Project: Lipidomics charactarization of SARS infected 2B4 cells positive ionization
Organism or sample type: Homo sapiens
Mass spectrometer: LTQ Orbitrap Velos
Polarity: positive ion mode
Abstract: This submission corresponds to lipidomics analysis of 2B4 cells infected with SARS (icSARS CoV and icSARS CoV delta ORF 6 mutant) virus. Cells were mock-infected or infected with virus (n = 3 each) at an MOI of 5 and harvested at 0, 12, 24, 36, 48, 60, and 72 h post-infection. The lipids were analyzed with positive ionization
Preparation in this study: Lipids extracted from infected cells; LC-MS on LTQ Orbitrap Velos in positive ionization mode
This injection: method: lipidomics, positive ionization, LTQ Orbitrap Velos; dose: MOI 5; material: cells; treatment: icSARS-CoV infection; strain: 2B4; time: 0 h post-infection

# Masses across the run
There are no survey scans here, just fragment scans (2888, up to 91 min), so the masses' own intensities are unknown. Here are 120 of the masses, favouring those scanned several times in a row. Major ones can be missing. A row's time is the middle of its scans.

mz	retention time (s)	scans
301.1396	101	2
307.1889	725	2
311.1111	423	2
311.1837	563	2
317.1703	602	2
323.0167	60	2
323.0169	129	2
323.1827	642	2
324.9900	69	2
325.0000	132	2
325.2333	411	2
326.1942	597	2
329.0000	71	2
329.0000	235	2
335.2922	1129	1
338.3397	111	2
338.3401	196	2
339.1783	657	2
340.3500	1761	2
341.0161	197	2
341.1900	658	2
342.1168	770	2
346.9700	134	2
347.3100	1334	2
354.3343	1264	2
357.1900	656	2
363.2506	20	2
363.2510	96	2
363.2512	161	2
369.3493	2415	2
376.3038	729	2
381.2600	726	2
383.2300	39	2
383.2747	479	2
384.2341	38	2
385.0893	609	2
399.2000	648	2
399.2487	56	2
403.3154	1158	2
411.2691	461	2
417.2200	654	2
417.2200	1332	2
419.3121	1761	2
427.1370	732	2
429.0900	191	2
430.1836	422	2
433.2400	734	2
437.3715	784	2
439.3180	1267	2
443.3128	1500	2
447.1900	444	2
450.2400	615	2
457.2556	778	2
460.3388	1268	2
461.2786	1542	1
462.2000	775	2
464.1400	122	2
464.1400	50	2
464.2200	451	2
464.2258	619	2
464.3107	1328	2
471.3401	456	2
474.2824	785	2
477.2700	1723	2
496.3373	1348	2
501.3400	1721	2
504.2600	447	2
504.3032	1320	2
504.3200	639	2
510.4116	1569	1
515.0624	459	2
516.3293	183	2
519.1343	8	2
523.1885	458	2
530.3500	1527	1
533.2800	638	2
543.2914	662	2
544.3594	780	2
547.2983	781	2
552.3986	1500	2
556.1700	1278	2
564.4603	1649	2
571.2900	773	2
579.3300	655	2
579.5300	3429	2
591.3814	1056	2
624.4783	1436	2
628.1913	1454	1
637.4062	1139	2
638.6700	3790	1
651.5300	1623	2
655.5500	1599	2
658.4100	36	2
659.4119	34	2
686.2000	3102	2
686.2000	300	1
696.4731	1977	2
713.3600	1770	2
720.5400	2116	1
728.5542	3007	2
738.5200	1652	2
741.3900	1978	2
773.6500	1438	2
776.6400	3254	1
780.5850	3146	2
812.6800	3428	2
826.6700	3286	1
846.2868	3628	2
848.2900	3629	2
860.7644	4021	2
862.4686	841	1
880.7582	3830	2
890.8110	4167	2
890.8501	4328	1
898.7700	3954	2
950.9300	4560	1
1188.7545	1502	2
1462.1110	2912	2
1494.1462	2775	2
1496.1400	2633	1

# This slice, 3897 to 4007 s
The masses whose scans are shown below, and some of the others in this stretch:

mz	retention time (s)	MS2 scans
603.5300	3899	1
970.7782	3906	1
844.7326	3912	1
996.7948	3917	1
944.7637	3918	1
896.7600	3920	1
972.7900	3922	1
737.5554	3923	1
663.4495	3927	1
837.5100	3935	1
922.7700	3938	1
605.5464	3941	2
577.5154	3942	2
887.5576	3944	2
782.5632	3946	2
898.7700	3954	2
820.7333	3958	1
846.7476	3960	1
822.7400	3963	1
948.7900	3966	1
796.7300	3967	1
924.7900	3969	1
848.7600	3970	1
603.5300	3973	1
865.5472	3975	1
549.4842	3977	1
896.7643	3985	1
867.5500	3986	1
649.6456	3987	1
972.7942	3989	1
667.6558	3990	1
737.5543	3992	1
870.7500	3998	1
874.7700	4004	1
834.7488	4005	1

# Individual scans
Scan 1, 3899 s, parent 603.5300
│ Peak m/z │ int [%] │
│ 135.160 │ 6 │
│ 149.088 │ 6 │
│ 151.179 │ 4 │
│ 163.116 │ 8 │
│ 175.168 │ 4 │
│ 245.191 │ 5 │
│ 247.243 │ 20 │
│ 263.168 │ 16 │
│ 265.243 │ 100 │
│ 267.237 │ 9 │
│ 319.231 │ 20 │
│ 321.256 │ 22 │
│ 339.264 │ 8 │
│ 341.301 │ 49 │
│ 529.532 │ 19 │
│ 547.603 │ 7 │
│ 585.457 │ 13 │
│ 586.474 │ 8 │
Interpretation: Ion formula C39H71O4+; adduct and structure open. This scan alone may not settle the call.

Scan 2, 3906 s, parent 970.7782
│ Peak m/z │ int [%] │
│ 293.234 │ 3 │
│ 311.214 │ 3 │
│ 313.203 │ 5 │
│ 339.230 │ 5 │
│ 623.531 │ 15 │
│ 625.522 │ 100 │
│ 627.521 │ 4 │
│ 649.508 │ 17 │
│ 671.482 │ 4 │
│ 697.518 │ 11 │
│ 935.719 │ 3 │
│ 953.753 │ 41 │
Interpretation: Best ion formula, uncertain: C63H104NO6+. This scan alone may not settle the call.

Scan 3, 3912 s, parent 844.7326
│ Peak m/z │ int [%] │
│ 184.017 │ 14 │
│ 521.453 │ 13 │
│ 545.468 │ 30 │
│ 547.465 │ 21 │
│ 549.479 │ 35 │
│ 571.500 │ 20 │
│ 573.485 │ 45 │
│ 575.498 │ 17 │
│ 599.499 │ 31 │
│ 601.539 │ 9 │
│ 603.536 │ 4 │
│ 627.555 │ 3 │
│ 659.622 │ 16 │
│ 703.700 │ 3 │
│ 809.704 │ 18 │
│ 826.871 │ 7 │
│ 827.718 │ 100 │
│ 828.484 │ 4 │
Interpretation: Lipid: TG 50:4 (C53H94O6, [M+NH4]+).
Annotated peaks:
521.453 C33H61O4+
573.485 C37H65O4+
599.499 C39H67O4+
601.539 C36H73O6+

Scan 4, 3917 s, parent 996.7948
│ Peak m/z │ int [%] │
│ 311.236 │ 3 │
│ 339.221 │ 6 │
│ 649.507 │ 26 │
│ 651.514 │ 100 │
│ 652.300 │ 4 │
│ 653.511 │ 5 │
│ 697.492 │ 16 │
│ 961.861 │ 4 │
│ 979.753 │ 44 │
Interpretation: Best ion formula, uncertain: C65H106NO6+. This scan alone may not settle the call.

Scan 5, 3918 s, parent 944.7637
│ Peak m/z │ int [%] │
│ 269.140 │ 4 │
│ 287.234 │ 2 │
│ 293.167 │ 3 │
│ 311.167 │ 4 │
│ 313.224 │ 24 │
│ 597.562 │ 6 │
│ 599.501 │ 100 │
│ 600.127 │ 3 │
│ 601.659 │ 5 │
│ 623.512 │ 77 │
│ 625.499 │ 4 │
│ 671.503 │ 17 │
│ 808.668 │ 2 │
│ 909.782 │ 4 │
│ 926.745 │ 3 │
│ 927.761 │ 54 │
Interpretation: Ion formula C61H102NO6+; adduct and structure open.
Annotated peaks:
599.501 C39H67O4+
927.761 C61H101NO5+•

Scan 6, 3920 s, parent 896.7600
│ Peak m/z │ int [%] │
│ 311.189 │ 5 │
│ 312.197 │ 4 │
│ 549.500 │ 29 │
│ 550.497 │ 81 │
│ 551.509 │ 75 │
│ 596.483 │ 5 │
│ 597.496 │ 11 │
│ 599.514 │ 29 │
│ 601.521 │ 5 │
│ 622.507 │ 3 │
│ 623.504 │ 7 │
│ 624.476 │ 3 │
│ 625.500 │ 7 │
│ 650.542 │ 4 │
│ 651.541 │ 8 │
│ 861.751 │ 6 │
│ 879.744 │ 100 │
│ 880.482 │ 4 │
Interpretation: Best ion formula, uncertain: C57H100NO6+. The selected precursor is its M+2 isotope peak.

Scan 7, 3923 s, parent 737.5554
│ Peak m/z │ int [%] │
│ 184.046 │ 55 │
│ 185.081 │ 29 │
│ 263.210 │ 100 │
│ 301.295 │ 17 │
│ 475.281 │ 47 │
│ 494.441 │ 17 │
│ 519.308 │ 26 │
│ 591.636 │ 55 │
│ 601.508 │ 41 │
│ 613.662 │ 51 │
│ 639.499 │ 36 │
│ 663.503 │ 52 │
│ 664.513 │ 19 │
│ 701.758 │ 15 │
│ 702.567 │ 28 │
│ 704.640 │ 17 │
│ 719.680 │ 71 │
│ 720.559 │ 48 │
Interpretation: Best ion formula, uncertain: C42H78N2O6P+. This scan alone may not settle the call.

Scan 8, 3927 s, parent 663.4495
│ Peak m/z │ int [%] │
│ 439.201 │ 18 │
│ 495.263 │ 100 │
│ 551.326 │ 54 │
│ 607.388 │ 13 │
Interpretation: C42H63O4P, seen as [M+H]+. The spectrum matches Tris(2,4-di-tert-butylphenyl)phosphate, c1(OP(=O)(Oc2ccc(C(C)(C)C)cc2C(C)(C)C)Oc2ccc(C(C)(C)C)cc2C(C)(C)C)ccc(C(C)(C)C)cc1C(C)(C)C (MSI level 2).
Annotated peaks:
439.201 C26H32O4P+
495.263 C30H40O4P+
551.326 C34H48O4P+
607.388 C38H56O4P+

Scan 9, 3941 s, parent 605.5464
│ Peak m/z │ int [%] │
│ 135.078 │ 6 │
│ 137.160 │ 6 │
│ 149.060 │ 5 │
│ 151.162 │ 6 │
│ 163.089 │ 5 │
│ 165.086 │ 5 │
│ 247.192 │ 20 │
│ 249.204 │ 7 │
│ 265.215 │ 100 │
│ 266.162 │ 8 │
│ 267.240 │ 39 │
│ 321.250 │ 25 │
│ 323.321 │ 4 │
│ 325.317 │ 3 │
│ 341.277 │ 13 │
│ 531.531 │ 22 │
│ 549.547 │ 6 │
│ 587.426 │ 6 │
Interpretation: Ion formula C39H73O4+; adduct and structure open. This scan alone may not settle the call.

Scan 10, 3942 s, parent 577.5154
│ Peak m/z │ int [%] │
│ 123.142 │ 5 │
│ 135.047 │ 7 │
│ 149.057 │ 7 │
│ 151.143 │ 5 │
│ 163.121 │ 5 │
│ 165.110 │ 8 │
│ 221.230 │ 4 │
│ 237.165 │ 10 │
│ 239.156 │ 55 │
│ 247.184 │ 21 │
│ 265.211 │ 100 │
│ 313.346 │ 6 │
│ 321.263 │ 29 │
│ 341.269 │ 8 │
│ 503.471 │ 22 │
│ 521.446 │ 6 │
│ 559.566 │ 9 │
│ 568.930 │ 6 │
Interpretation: Best ion formula, uncertain: C37H69O4+.

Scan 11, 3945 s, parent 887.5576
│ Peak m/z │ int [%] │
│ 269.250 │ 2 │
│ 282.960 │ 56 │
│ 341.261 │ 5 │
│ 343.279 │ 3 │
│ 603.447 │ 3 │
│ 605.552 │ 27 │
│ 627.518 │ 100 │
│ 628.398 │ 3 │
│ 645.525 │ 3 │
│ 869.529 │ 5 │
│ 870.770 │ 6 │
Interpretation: C45H85NaO13P+; most likely C45H85O13P as [M+Na]+. No structure assigned. This scan alone may not settle the call.
Annotated peaks:
627.518 C37H71O7+

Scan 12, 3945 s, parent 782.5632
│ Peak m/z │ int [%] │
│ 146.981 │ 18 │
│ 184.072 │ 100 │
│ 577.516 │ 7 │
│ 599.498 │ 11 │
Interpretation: Ion formula C42H82NNaO8P+; adduct and structure open.
Annotated peaks:
146.981 C2H5NaO4P+
577.516 C37H69O4+

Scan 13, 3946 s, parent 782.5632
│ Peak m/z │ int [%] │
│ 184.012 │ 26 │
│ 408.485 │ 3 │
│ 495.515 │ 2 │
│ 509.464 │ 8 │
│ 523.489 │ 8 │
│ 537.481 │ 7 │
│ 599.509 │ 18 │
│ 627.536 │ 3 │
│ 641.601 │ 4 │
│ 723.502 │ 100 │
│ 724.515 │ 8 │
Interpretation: Best ion formula, uncertain: C42H82NNaO8P+. This scan alone may not settle the call. Some main peaks are unassigned, so the spectrum may be mixed.

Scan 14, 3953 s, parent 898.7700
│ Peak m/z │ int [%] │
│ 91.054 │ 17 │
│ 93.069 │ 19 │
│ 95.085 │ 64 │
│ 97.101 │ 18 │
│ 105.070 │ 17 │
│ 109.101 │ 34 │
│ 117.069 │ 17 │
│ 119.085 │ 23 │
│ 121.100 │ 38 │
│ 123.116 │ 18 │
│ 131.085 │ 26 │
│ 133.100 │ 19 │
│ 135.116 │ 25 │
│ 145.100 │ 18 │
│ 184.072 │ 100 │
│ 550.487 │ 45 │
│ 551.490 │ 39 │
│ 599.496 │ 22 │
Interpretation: By mass alone: 145.100 C11H13+, 135.116 C10H15+, 133.100 C10H13+, 131.085 C10H11+, 123.116 C9H15+, 121.100 C9H13+, 119.085 C9H11+, 117.069 C9H9+, 109.101 C8H13+, 105.070 C8H9+, 97.101 C7H13+, 95.085 C7H11+, 93.069 C7H9+, 91.054 C7H7+. Often a marker: 91.054 (benzyl or tropylium); isomers are possible.

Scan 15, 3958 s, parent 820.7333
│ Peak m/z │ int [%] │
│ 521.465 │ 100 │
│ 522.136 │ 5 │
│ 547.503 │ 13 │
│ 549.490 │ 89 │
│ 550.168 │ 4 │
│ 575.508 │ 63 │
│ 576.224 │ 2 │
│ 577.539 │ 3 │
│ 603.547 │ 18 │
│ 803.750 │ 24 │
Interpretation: Ion formula C51H98NO6+; adduct and structure open.

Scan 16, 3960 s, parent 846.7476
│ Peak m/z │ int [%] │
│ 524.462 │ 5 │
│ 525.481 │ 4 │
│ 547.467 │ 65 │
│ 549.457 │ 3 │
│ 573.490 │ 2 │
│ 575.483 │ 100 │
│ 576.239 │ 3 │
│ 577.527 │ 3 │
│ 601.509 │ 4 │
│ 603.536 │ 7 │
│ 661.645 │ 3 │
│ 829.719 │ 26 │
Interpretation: Ion formula C53H100NO6+; adduct and structure open. This scan alone may not settle the call. Some main peaks are unassigned, so the spectrum may be mixed.

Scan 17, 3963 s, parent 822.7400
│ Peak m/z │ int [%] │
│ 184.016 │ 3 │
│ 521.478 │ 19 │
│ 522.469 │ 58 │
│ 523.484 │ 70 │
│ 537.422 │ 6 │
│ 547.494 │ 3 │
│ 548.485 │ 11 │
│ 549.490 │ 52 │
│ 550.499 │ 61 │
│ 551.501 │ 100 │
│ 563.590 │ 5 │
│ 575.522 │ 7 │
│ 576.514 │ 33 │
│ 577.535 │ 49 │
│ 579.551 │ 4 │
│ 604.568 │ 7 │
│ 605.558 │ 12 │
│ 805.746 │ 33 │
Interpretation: Best ion formula, uncertain: C51H98NO6+. The selected precursor is its M+2 isotope peak.

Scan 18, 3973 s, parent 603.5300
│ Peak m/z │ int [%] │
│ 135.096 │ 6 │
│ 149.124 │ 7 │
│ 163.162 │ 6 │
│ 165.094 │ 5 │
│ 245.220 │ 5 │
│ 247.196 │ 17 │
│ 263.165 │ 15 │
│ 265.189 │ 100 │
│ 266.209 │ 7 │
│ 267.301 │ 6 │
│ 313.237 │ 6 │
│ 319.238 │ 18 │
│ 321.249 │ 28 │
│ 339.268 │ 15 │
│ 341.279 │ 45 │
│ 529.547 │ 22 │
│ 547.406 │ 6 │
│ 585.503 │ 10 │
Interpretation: Best ion formula, uncertain: C39H71O4+. This scan alone may not settle the call. Some main peaks are unassigned, so the spectrum may be mixed.

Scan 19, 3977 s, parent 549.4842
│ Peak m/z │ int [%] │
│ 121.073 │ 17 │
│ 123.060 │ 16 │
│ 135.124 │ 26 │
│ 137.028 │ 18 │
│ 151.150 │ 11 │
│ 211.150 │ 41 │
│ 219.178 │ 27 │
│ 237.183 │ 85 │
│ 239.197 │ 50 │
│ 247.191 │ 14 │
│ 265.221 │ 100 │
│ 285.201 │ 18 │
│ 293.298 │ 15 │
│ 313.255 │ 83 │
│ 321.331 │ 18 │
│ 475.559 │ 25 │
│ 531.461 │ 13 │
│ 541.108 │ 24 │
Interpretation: Best ion formula, uncertain: C35H65O4+.

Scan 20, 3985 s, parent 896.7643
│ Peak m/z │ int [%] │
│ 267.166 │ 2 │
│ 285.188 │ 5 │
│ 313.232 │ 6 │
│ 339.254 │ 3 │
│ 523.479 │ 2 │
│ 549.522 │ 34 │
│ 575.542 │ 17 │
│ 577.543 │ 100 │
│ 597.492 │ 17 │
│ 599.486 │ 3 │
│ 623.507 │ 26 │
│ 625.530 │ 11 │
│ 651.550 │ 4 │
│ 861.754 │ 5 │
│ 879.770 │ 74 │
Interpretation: Ion formula C57H102NO6+; adduct and structure open.

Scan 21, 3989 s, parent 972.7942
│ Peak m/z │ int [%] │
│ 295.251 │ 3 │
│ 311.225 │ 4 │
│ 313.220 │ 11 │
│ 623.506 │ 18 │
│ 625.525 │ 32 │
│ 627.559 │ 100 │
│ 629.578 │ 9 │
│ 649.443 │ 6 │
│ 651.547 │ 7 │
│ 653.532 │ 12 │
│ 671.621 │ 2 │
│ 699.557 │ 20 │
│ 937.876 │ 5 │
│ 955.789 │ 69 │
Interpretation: Best ion formula, uncertain: C63H106NO6+. This scan alone may not settle the call.

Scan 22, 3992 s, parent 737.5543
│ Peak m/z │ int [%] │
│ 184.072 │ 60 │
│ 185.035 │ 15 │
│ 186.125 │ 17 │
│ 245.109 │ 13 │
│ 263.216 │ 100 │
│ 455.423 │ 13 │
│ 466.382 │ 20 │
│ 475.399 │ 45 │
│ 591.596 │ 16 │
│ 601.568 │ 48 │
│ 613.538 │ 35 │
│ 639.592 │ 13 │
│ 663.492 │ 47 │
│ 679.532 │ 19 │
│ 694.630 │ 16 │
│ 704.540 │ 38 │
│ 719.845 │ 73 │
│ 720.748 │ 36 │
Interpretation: Best ion formula, uncertain: C42H78N2O6P+. This scan alone may not settle the call.

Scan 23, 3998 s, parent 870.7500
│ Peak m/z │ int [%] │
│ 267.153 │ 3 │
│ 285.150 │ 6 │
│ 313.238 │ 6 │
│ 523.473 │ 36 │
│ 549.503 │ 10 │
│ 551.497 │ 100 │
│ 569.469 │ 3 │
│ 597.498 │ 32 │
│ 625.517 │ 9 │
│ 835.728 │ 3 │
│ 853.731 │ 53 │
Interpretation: Best ion formula, uncertain: C55H100NO6+.

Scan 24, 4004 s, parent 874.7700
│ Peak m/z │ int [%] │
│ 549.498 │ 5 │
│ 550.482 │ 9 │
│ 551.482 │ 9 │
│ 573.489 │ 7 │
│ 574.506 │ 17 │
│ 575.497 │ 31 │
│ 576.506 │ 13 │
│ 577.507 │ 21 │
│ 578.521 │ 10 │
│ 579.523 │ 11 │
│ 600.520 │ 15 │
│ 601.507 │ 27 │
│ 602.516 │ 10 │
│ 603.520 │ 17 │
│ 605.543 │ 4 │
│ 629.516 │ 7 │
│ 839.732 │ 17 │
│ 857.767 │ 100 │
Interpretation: Best ion formula, uncertain: C55H102NO6+. The selected precursor is its M+2 isotope peak.

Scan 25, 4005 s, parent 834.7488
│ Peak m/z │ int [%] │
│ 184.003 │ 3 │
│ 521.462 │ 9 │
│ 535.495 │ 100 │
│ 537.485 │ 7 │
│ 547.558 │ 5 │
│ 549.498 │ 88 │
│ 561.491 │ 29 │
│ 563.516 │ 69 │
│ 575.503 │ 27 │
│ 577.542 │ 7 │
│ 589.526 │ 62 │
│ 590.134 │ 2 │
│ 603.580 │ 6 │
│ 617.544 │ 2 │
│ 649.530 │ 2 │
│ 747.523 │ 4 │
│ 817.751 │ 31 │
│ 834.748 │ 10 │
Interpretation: Best ion formula, uncertain: C52H100NO6+.

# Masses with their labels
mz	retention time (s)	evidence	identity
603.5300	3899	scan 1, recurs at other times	probably C39H71O4+ (perhaps background, or a peak's tail)
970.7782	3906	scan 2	tentatively C63H104NO6+
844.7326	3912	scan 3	TG 50:4, C53H94O6 [M+NH4]+
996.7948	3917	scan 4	tentatively C65H106NO6+
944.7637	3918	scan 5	C61H102NO6+
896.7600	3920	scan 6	perhaps an isotope peak of C57H100NO6+
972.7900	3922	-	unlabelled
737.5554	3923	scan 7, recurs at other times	tentatively C42H78N2O6P+ (perhaps background, or a peak's tail)
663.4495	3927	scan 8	putatively Tris(2,4-di-tert-butylphenyl)phosphate, C42H63O4P [M+H]+, usually a lab contaminant
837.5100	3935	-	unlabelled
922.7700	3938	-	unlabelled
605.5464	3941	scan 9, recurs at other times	probably C39H73O4+ (perhaps background, or a peak's tail)
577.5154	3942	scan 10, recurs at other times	tentatively C37H69O4+ (perhaps background, or a peak's tail)
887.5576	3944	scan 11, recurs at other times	probably C45H85O13P [M+Na]+ (perhaps background, or a peak's tail)
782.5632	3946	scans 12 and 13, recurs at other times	C42H82NNaO8P+ (perhaps background, or a peak's tail)
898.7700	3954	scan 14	unlabelled
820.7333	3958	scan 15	probably C51H98NO6+
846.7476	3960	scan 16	probably C53H100NO6+ (the spectrum may be mixed)
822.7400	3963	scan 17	perhaps an isotope peak of C51H98NO6+
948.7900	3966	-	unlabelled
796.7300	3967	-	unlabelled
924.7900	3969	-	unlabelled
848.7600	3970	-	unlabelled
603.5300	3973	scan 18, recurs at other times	tentatively C39H71O4+ (the spectrum may be mixed) (perhaps background, or a peak's tail)
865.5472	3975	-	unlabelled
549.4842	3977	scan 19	tentatively C35H65O4+
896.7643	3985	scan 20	probably C57H102NO6+
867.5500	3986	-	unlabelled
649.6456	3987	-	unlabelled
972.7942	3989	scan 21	tentatively C63H106NO6+
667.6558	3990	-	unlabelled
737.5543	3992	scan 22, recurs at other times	tentatively C42H78N2O6P+ (perhaps background, or a peak's tail)
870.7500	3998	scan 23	tentatively C55H100NO6+
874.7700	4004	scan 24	perhaps an isotope peak of C55H102NO6+
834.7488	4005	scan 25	tentatively C52H100NO6+